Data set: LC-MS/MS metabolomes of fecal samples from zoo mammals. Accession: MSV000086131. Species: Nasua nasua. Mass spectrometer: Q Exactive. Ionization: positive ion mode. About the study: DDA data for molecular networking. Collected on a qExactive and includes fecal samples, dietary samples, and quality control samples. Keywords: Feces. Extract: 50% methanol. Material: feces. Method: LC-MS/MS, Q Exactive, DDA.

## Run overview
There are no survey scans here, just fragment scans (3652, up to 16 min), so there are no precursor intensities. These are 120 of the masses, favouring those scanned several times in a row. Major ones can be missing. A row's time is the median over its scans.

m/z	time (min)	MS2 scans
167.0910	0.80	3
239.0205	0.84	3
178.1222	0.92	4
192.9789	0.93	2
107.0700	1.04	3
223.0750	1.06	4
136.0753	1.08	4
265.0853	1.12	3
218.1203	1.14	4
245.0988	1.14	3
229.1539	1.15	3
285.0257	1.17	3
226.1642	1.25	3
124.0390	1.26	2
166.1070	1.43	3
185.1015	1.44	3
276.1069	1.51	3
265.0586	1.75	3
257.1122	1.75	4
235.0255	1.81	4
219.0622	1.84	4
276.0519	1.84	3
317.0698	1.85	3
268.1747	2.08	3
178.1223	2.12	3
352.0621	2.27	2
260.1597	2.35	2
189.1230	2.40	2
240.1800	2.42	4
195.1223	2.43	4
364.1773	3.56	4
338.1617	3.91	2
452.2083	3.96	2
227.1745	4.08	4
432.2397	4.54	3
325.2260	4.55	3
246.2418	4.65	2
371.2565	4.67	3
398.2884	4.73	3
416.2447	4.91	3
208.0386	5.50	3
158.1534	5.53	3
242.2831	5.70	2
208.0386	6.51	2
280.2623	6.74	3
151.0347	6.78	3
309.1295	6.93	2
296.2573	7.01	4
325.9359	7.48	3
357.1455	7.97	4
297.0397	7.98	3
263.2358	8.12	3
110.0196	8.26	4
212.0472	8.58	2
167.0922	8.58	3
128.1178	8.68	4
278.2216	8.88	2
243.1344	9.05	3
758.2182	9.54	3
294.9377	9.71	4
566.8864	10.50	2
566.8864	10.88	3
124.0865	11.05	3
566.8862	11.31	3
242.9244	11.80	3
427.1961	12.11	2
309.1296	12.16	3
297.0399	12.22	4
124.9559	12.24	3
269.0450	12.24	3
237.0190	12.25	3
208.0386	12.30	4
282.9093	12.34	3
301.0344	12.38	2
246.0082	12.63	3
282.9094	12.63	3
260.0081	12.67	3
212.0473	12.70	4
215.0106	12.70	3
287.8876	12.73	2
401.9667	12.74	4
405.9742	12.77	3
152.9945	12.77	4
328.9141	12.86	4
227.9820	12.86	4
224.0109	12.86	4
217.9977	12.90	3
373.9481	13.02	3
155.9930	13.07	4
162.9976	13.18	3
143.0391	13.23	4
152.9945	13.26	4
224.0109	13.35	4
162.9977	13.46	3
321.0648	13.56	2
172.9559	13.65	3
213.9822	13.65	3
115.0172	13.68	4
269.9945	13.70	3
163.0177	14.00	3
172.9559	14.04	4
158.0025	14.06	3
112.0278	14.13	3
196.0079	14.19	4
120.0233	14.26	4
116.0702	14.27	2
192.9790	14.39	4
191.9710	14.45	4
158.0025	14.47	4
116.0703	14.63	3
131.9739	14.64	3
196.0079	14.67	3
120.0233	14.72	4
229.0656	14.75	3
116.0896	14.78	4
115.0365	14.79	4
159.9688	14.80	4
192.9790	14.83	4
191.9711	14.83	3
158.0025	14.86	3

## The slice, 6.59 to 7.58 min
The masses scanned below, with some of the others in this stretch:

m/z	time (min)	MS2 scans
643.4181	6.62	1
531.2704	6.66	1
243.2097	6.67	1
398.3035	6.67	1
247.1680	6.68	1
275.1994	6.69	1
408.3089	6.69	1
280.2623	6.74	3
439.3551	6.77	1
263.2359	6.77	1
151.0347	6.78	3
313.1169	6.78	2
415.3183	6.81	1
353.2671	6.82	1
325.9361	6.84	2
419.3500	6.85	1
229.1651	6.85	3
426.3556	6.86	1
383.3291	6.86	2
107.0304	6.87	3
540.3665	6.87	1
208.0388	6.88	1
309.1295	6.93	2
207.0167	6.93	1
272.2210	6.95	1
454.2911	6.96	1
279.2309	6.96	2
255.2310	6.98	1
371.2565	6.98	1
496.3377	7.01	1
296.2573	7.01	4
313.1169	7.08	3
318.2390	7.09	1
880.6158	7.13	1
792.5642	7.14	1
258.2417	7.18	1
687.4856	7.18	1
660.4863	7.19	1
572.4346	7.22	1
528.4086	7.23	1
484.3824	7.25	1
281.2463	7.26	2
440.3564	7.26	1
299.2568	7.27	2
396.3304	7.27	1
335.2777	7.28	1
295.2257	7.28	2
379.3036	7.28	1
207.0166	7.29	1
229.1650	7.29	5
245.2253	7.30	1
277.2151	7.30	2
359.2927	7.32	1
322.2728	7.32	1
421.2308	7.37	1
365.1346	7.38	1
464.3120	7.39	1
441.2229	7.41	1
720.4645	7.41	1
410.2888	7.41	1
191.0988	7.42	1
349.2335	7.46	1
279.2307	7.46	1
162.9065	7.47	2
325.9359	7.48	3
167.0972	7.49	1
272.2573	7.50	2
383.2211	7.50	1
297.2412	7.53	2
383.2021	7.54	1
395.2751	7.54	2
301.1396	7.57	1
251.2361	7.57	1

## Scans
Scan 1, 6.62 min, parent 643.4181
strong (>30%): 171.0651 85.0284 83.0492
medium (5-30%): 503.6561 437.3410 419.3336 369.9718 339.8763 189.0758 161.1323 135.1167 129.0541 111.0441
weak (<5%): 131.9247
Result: Best ion formula, uncertain: C38H59O8+. Estimated probability 0.76.
Fragment ions: 83.0492 C5H7O+; 85.0284 C4H5O2+; 111.0441 C6H7O2+; 129.0541 C6H9O3+; 135.1167 C10H15+; 161.1323 C12H17+; 171.0651 C8H11O4+; 189.0758 C8H13O5+; 437.3410 C30H45O2+

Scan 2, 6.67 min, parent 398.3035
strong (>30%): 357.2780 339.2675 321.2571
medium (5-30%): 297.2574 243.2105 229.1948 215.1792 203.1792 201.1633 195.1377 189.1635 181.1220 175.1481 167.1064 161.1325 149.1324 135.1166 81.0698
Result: Best ion formula, uncertain: C26H40NO2+. Estimated probability 0.65.
Fragment ions: 81.0698 C6H9+; 135.1166 C10H15+; 149.1324 C11H17+; 161.1325 C12H17+; 167.1064 C10H15O2+; 175.1481 C13H19+; 181.1220 C11H17O2+; 189.1635 C14H21+; 195.1377 C12H19O2+; 201.1633 C15H21+ loss of C11H19NO2; 203.1792 C15H23+ loss of C11H17NO2; 215.1792 C16H23+ loss of C10H17NO2; 229.1948 C17H25+ loss of C9H15NO2; 243.2105 C18H27+ loss of C8H13NO2; 297.2574 C22H33+ loss of C4H7NO2; 321.2571 C24H33+ loss of C2H7NO2; 339.2675 C24H35O+ loss of C2H5NO; 357.2780 C24H37O2+ loss of C2H3N

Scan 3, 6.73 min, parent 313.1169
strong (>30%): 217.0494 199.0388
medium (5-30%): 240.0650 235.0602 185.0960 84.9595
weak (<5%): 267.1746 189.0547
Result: Formula C17H16N2O4 ([M+H]+), rings plus double bonds: 11. No structure assigned.
Fragment ions: 185.0960 C13H13O+ loss of C4H4N2O3; 199.0388 C12H7O3+ loss of C5H10N2O; 217.0494 C12H9O4+ loss of C5H8N2; 240.0650 C14H10NO3+ loss of C3H7NO

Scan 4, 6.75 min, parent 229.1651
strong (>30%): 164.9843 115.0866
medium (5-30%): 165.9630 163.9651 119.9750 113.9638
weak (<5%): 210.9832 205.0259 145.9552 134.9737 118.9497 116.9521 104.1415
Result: Composition C10H21N4O2+; not identified further. Estimated probability 0.99.
Fragment ions: 115.0866 C5H11N2O+ loss of C5H10N2O

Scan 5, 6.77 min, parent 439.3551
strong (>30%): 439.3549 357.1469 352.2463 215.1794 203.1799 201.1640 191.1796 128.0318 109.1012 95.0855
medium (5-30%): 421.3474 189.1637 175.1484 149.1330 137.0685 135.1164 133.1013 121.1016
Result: Composition C30H47O2+; not identified further. Estimated probability 1.00.
Fragment ions: 95.0855 C7H11+; 109.1012 C8H13+; 121.1016 C9H13+; 133.1013 C10H13+; 135.1164 C10H15+; 149.1330 C11H17+; 175.1484 C13H19+; 189.1637 C14H21+; 191.1796 C14H23+; 201.1640 C15H21+; 203.1799 C15H23+; 215.1794 C16H23+; 421.3474 C30H45O+ loss of H2O; 439.3549 C30H47O2+ precursor

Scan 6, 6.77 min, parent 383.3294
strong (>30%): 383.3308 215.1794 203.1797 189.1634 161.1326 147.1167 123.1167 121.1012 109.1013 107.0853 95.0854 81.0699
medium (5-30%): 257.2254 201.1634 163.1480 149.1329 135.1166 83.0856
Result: Composition C27H43O+; not identified further. Estimated probability 1.00.
Fragment ions: 81.0699 C6H9+; 83.0856 C6H11+; 95.0854 C7H11+; 107.0853 C8H11+; 109.1013 C8H13+; 121.1012 C9H13+; 123.1167 C9H15+; 135.1166 C10H15+; 147.1167 C11H15+; 149.1329 C11H17+; 161.1326 C12H17+; 163.1480 C12H19+; 189.1634 C14H21+ loss of C13H22O; 201.1634 C15H21+ loss of C12H22O; 203.1797 C15H23+ loss of C12H20O; 215.1794 C16H23+ loss of C11H20O; 257.2254 C19H29+ loss of C8H14O; 383.3308 C27H43O+ precursor

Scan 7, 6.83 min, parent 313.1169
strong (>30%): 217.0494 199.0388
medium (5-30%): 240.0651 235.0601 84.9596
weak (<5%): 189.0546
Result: Ion C17H17N2O4+; neutral C17H16N2O4, RDBE 11; structure open.
Fragment ions: 199.0388 C12H7O3+ loss of C5H10N2O; 217.0494 C12H9O4+ loss of C5H8N2; 240.0651 C14H10NO3+ loss of C3H7NO

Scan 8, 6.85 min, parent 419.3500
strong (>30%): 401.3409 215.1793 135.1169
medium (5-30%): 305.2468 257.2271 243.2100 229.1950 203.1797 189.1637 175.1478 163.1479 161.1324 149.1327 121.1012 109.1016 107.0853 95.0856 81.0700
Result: Composition C27H47O3+; not identified further. Estimated probability 1.00.
Fragment ions: 81.0700 C6H9+; 95.0856 C7H11+; 107.0853 C8H11+; 109.1016 C8H13+; 121.1012 C9H13+; 135.1169 C10H15+; 149.1327 C11H17+; 161.1324 C12H17+; 163.1479 C12H19+; 175.1478 C13H19+; 189.1637 C14H21+; 203.1797 C15H23+; 215.1793 C16H23+; 229.1950 C17H25+ loss of C10H22O3; 243.2100 C18H27+ loss of C9H20O3; 257.2271 C19H29+ loss of C8H18O3; 305.2468 C20H33O2+ loss of C7H14O; 401.3409 C27H45O2+ loss of H2O

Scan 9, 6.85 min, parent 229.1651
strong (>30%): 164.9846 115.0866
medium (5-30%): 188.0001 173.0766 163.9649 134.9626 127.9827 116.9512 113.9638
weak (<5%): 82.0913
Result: Composition C10H21N4O2+; not identified further. Estimated probability 0.99.
Fragment ions: 115.0866 C5H11N2O+ loss of C5H10N2O

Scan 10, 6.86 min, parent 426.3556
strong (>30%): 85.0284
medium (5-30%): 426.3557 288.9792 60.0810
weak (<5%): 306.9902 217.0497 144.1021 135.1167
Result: acylcarnitine; CAR 18:1; C25H47NO4; [M+H]+.
Fragment ions: 60.0810 C3H10N+; 85.0284 C4H5O2+; 426.3557 C25H48NO4+ precursor

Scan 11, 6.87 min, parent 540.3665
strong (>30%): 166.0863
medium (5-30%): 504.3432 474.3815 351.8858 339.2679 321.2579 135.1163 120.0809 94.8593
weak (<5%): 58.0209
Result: Formula C33H49NO5, ion [M+H]+. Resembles Phenylalanine conjugated chenodeoxycholic acid (CC(CCC(=O)NC(Cc1ccccc1)C(=O)O)C1CCC2C3C(O)CC4CC(O)CCC4(C)C3CCC12C) but not peak for peak; possibly an isomer. The isomer Phe-DCA (CC(CCC(=O)NC(Cc1ccccc1)C(=O)O)C1CCC2C3CCC4CC(O)CCC4(C)C3CC(O)C12C) fits about as well.
Fragment ions: 120.0809 C8H10N+; 135.1163 C10H15+; 166.0863 C9H12NO2+; 321.2579 C24H33+; 339.2679 C24H35O+

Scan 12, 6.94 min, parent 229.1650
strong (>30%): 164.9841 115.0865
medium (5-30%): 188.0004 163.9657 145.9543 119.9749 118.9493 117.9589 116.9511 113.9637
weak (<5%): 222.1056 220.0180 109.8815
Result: Composition C10H21N4O2+; not identified further. Estimated probability 0.99.
Fragment ions: 115.0865 C5H11N2O+ loss of C5H10N2O

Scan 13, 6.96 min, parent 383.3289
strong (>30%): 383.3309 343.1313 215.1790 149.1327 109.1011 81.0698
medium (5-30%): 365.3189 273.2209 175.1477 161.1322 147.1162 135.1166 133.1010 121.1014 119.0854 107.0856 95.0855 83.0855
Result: Composition C27H43O+; not identified further. Estimated probability 1.00.
Fragment ions: 81.0698 C6H9+; 83.0855 C6H11+; 95.0855 C7H11+; 107.0856 C8H11+; 109.1011 C8H13+; 119.0854 C9H11+; 121.1014 C9H13+; 133.1010 C10H13+; 135.1166 C10H15+; 147.1162 C11H15+; 149.1327 C11H17+; 161.1322 C12H17+; 175.1477 C13H19+; 215.1790 C16H23+ loss of C11H20O; 273.2209 C19H29O+ loss of C8H14; 365.3189 C27H41+ loss of H2O; 383.3309 C27H43O+ precursor

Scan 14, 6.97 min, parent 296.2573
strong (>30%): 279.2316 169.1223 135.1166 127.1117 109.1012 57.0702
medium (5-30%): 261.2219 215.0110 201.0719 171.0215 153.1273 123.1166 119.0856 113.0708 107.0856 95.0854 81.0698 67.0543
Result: Composition C18H34NO2+; not identified further. Estimated probability 0.99.
Fragment ions: 57.0702 C4H9+; 67.0543 C5H7+; 81.0698 C6H9+; 95.0854 C7H11+; 107.0856 C8H11+ loss of C10H23NO2; 109.1012 C8H13+ loss of C10H21NO2; 119.0856 C9H11+; 123.1166 C9H15+ loss of C9H19NO2; 127.1117 C8H15O+ loss of C10H19NO; 135.1166 C10H15+ loss of C8H19NO2; 153.1273 C10H17O+ loss of C8H17NO; 169.1223 C10H17O2+ loss of C8H17N; 261.2219 C18H29O+ loss of H2O + NH3; 279.2316 C18H31O2+ loss of NH3

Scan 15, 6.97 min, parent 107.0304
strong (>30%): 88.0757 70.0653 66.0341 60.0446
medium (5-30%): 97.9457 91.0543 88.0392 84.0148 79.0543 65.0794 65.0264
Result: Unknown.

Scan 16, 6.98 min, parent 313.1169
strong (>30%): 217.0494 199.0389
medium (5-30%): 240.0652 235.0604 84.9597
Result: Formula only (level 4): C17H16N2O4, [M+H]+.
Fragment ions: 199.0389 C12H7O3+ loss of C5H10N2O; 217.0494 C12H9O4+ loss of C5H8N2; 240.0652 C14H10NO3+ loss of C3H7NO

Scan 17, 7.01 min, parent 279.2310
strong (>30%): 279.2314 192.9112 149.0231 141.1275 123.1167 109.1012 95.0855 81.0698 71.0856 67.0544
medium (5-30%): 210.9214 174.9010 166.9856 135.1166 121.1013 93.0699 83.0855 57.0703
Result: Composition C18H31O2+; not identified further. Estimated probability 1.00.
Fragment ions: 57.0703 C4H9+; 67.0544 C5H7+; 71.0856 C5H11+; 81.0698 C6H9+ loss of C12H22O2; 83.0855 C6H11+ loss of C12H20O2; 93.0699 C7H9+ loss of C11H22O2; 95.0855 C7H11+ loss of C11H20O2; 109.1012 C8H13+ loss of C10H18O2; 121.1013 C9H13+ loss of C9H18O2; 123.1167 C9H15+ loss of C9H16O2; 135.1166 C10H15+ loss of C8H16O2; 141.1275 C9H17O+ loss of C9H14O; 279.2314 C18H31O2+ precursor

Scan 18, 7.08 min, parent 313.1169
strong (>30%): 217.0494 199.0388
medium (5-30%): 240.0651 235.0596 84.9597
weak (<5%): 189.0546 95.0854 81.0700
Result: Formula C17H16N2O4 ([M+H]+), rings plus double bonds: 11. No structure assigned.
Fragment ions: 81.0700 C6H9+; 199.0388 C12H7O3+ loss of C5H10N2O; 217.0494 C12H9O4+ loss of C5H8N2; 240.0651 C14H10NO3+ loss of C3H7NO

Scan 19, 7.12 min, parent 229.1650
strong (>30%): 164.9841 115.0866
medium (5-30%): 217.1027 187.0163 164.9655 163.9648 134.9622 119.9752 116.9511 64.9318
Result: Composition C10H21N4O2+; not identified further. Estimated probability 0.99.
Fragment ions: 115.0866 C5H11N2O+ loss of C5H10N2O

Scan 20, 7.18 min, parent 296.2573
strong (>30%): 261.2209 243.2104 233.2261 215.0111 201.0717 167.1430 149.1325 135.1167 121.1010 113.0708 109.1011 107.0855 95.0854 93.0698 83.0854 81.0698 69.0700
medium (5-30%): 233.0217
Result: Composition C18H34NO2+; not identified further. Estimated probability 0.98.
Fragment ions: 69.0700 C5H9+; 81.0698 C6H9+; 83.0854 C6H11+; 93.0698 C7H9+; 95.0854 C7H11+; 107.0855 C8H11+ loss of C10H23NO2; 109.1011 C8H13+ loss of C10H21NO2; 121.1010 C9H13+ loss of C9H21NO2; 135.1167 C10H15+ loss of C8H19NO2; 149.1325 C11H17+ loss of C7H17NO2; 167.1430 C11H19O+ loss of C7H15NO; 233.2261 C17H29+ loss of CH5NO2; 243.2104 C18H27+ loss of 2 H2O + NH3; 261.2209 C18H29O+ loss of H2O + NH3

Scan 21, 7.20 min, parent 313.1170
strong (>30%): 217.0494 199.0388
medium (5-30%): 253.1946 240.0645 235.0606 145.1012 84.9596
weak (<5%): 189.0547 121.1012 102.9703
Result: Formula C17H16N2O4 ([M+H]+), rings plus double bonds: 11. No structure assigned.
Fragment ions: 145.1012 C11H13+ loss of C6H4N2O4; 199.0388 C12H7O3+ loss of C5H10N2O; 217.0494 C12H9O4+ loss of C5H8N2; 240.0645 C14H10NO3+ loss of C3H7NO

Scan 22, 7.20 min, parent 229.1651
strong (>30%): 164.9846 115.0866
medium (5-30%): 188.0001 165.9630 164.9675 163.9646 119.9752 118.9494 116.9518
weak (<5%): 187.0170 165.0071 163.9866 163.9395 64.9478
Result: Composition C10H21N4O2+; not identified further. Estimated probability 0.99.
Fragment ions: 115.0866 C5H11N2O+ loss of C5H10N2O

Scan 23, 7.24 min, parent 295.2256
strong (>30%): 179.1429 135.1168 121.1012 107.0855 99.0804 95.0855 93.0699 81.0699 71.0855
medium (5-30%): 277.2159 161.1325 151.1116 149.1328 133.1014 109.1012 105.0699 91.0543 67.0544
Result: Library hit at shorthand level: FA 18:3;O | C18H30O3 | [M+H]+.
Fragment ions: 67.0544 C5H7+; 71.0855 C5H11+; 81.0699 C6H9+; 91.0543 C7H7+; 93.0699 C7H9+; 95.0855 C7H11+; 99.0804 C6H11O+ loss of C12H20O2; 105.0699 C8H9+ loss of C10H22O3; 107.0855 C8H11+ loss of C10H20O3; 109.1012 C8H13+ loss of C10H18O3; 121.1012 C9H13+ loss of C9H18O3; 133.1014 C10H13+ loss of C8H18O3; 135.1168 C10H15+ loss of C8H16O3; 149.1328 C11H17+ loss of C7H14O3; 151.1116 C10H15O+ loss of C8H16O2; 161.1325 C12H17+ loss of C6H14O3; 179.1429 C12H19O+ loss of C6H12O2; 277.2159 C18H29O2+ loss of H2O

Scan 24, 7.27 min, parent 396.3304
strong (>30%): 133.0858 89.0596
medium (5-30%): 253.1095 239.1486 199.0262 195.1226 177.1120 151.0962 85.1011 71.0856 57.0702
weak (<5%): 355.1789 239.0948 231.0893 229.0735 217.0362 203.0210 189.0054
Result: Likely formula C20H42O6 ([M+NH4]+, ion C20H46NO6+). Estimated probability 0.95.
Fragment ions: 57.0702 C4H9+; 71.0856 C5H11+; 85.1011 C6H13+; 89.0596 C4H9O2+; 133.0858 C6H13O3+; 151.0962 C6H15O4+; 177.1120 C8H17O4+; 195.1226 C8H19O5+; 239.1486 C10H23O6+ loss of C10H23N
Candidates for C20H42O6 [M+NH4]+, with the chance of each: 2-[2-[2-[2-(2-decoxyethoxy)ethoxy]ethoxy]ethoxy]ethanol, CCCCCCCCCCOCCOCCOCCOCCOCCO (52%); CCCCC(C)CCCCOCCOCCOCCOCCOCCO (6%); CCCCCCC(C)CCOCCOCCOCCOCCOCCO (5%); CC(C)CCCCCCCOCCOCCOCCOCCOCCO (4%); CCCCCC(C)CCCOCCOCCOCCOCCOCCO (4%); something else (29%)

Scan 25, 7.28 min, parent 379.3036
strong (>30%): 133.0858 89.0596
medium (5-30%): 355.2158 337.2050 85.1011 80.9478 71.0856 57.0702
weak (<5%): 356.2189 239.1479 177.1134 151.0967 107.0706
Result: Comes out with scan 24, and together they fit one molecule, C20H42O6, as [M+NH4]+ there and [M+H]+ here. Tentatively 2-[2-[2-[2-(2-decoxyethoxy)ethoxy]ethoxy]ethoxy]ethanol, CCCCCCCCCCOCCOCCOCCOCCOCCO or a related isomer (C20H42O6, [M+H]+). Estimated probability 0.61. Likely class: Organooxygen compounds.
Fragment ions: 57.0702 C4H9+; 71.0856 C5H11+; 85.1011 C6H13+; 89.0596 C4H9O2+; 133.0858 C6H13O3+

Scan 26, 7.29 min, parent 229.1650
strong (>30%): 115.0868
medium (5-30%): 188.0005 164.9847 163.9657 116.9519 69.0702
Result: Composition C10H21N4O2+; not identified further. Estimated probability 0.99.
Fragment ions: 69.0702 C5H9+ loss of C5H12N4O2; 115.0868 C5H11N2O+ loss of C5H10N2O

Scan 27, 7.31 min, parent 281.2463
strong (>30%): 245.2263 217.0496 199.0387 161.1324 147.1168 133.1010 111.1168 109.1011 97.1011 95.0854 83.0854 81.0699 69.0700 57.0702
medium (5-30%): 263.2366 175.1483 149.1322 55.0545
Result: Composition C18H33O2+; not identified further. Estimated probability 1.00.
Fragment ions: 55.0545 C4H7+; 57.0702 C4H9+; 69.0700 C5H9+; 81.0699 C6H9+; 83.0854 C6H11+ loss of C12H22O2; 95.0854 C7H11+ loss of C11H22O2; 97.1011 C7H13+ loss of C11H20O2; 109.1011 C8H13+ loss of C10H20O2; 111.1168 C8H15+ loss of C10H18O2; 133.1010 C10H13+; 147.1168 C11H15+; 149.1322 C11H17+ loss of C7H16O2; 245.2263 C18H29+ loss of 2 H2O; 263.2366 C18H31O+ loss of H2O

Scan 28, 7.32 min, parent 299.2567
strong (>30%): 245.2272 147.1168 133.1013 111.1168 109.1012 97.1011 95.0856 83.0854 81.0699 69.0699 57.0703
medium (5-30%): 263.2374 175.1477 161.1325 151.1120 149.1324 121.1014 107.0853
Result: Composition C18H35O3+; not identified further. Estimated probability 1.00.
Fragment ions: 57.0703 C4H9+; 69.0699 C5H9+; 81.0699 C6H9+; 83.0854 C6H11+; 95.0856 C7H11+; 97.1011 C7H13+; 107.0853 C8H11+; 109.1012 C8H13+ loss of C10H22O3; 111.1168 C8H15+ loss of C10H20O3; 121.1014 C9H13+; 133.1013 C10H13+; 147.1168 C11H15+; 149.1324 C11H17+; 151.1120 C10H15O+; 161.1325 C12H17+; 245.2272 C18H29+ loss of 3 H2O; 263.2374 C18H31O+ loss of 2 H2O

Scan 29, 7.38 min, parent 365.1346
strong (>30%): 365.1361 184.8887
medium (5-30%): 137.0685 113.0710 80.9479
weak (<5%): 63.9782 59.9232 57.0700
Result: Fragments with one fitting formula: 113.0710 C5H9N2O+, 57.0700 C4H9+.

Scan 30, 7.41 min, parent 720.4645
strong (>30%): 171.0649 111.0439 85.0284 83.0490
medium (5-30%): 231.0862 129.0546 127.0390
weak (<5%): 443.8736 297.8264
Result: Ranked ion formulas (unconfirmed): C40H66NO10+ 0.75. Assuming C40H66NO10+: peaks explained: 231.0862 C10H15O6+, 171.0649 C8H11O4+, 129.0546 C6H9O3+, 127.0390 C6H7O3+, 111.0439 C6H7O2+, 85.0284 C4H5O2+, 83.0490 C5H7O+.

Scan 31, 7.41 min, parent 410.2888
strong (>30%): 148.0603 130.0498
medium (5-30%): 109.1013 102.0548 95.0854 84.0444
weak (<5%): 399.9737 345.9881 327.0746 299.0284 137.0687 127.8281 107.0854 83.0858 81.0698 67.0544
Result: Likely formula C23H39NO5 ([M+H]+, ion C23H40NO5+). Estimated probability 0.97. Likely class: Carboxylic acids and derivatives.
Fragment ions: 81.0698 C6H9+; 84.0444 C4H6NO+; 95.0854 C7H11+; 102.0548 C4H8NO2+; 107.0854 C8H11+; 109.1013 C8H13+; 130.0498 C5H8NO3+; 148.0603 C5H10NO4+

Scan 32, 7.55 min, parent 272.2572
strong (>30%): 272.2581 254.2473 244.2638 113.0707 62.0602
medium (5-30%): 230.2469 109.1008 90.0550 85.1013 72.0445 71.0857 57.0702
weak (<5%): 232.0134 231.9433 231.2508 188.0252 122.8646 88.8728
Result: Likely formula C16H33NO2 ([M+H]+, ion C16H34NO2+). Estimated probability 0.85.
Fragment ions: 57.0702 C4H9+; 62.0602 C2H8NO+; 71.0857 C5H11+; 72.0445 C3H6NO+; 85.1013 C6H13+ loss of C10H21NO2; 90.0550 C3H8NO2+ loss of C13H26; 109.1008 C8H13+; 230.2469 C14H32NO+ loss of C2H2O; 244.2638 C15H34NO+ loss of CO; 254.2473 C16H32NO+ loss of H2O; 272.2581 C16H34NO2+ precursor

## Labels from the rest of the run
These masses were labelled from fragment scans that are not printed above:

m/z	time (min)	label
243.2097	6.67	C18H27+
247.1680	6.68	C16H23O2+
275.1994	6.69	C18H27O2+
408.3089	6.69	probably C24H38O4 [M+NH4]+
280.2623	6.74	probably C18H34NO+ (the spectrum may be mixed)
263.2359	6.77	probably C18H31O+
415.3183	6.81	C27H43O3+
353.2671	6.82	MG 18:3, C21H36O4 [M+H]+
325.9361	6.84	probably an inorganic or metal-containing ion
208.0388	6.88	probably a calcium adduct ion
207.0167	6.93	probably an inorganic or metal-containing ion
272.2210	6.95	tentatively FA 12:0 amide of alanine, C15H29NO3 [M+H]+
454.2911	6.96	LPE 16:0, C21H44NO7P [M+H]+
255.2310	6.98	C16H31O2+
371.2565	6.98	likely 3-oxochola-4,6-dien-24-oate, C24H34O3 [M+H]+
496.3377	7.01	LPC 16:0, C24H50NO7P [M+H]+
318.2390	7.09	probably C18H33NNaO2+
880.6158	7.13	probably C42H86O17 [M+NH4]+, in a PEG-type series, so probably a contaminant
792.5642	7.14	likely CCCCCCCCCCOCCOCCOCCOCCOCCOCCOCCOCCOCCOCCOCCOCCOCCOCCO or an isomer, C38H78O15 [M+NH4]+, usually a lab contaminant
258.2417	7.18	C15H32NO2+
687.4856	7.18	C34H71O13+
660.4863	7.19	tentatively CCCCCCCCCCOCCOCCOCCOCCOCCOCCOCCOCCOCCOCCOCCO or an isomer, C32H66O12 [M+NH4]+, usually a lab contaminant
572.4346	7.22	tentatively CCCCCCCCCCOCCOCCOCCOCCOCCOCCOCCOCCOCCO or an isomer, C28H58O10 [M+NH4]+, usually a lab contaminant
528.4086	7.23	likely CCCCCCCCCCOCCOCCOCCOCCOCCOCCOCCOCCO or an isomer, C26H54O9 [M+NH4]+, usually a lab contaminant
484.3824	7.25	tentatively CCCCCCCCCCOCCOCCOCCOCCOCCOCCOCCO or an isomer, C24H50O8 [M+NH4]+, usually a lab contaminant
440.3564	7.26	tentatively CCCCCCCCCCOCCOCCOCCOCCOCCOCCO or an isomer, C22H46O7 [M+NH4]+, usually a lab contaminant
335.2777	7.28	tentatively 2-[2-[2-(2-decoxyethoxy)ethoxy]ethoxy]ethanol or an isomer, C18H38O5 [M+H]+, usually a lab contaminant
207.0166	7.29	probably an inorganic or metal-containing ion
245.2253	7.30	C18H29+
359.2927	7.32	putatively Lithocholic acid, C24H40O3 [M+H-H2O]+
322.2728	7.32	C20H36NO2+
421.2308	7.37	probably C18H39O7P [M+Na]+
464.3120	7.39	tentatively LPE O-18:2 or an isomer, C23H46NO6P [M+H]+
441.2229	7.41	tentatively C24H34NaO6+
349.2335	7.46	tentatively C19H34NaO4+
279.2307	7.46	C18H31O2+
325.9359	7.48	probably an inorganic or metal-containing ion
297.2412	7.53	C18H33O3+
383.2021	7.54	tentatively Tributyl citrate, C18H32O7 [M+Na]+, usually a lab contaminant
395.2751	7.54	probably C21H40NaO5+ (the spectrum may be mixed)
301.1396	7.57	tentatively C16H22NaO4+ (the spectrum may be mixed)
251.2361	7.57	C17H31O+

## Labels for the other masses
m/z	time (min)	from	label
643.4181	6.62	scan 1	tentatively C38H59O8+
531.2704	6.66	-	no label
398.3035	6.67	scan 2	tentatively C26H40NO2+
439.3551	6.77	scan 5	C30H47O2+
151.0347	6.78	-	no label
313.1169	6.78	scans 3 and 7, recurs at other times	probably C17H16N2O4 [M+H]+ (perhaps background, or a peak's tail)
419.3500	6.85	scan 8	C27H47O3+
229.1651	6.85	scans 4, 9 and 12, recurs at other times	C10H21N4O2+ (perhaps background, or a peak's tail)
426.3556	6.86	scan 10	CAR 18:1, C25H47NO4 [M+H]+
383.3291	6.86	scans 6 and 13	C27H43O+
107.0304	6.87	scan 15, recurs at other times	no label (perhaps background, or a peak's tail)
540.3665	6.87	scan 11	tentatively Phenylalanine conjugated chenodeoxycholic acid or an isomer, C33H49NO5 [M+H]+
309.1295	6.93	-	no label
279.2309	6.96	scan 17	C18H31O2+
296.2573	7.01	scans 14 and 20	C18H34NO2+
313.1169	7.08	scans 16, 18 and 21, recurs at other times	probably C17H16N2O4 [M+H]+ (perhaps background, or a peak's tail)
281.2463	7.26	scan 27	C18H33O2+
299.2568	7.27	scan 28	C18H35O3+
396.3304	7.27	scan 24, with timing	probably [M+NH4]+ of the molecule that gives 379.3036 (C20H42O6), usually a lab contaminant
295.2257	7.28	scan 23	putatively FA 18:3;O, C18H30O3 [M+H]+
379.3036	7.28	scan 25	tentatively 2-[2-[2-[2-(2-decoxyethoxy)ethoxy]ethoxy]ethoxy]ethanol or an isomer, C20H42O6 [M+H]+, usually a lab contaminant
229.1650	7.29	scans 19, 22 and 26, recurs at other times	C10H21N4O2+ (perhaps background, or a peak's tail)
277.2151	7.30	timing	probably [M+H-H2O]+ of the molecule that gives 295.2257 (putatively FA 18:3;O)
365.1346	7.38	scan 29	no label
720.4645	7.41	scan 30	no label
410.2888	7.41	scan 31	probably C23H39NO5 [M+H]+
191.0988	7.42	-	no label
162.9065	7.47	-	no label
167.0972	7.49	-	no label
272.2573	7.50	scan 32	probably C16H33NO2 [M+H]+
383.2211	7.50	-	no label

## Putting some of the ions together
- At 7.28 min, 2 masses probably come from one molecule, putatively FA 18:3;O (C18H30O3): 295.2257 [M+H]+ and 277.2151 [M+H-H2O]+.
- At 7.28 min, 2 masses probably come from one molecule, tentatively 2-[2-[2-[2-(2-decoxyethoxy)ethoxy]ethoxy]ethoxy]ethanol or an isomer (C20H42O6), usually a lab contaminant: 379.3036 [M+H]+ and 396.3304 [M+NH4]+.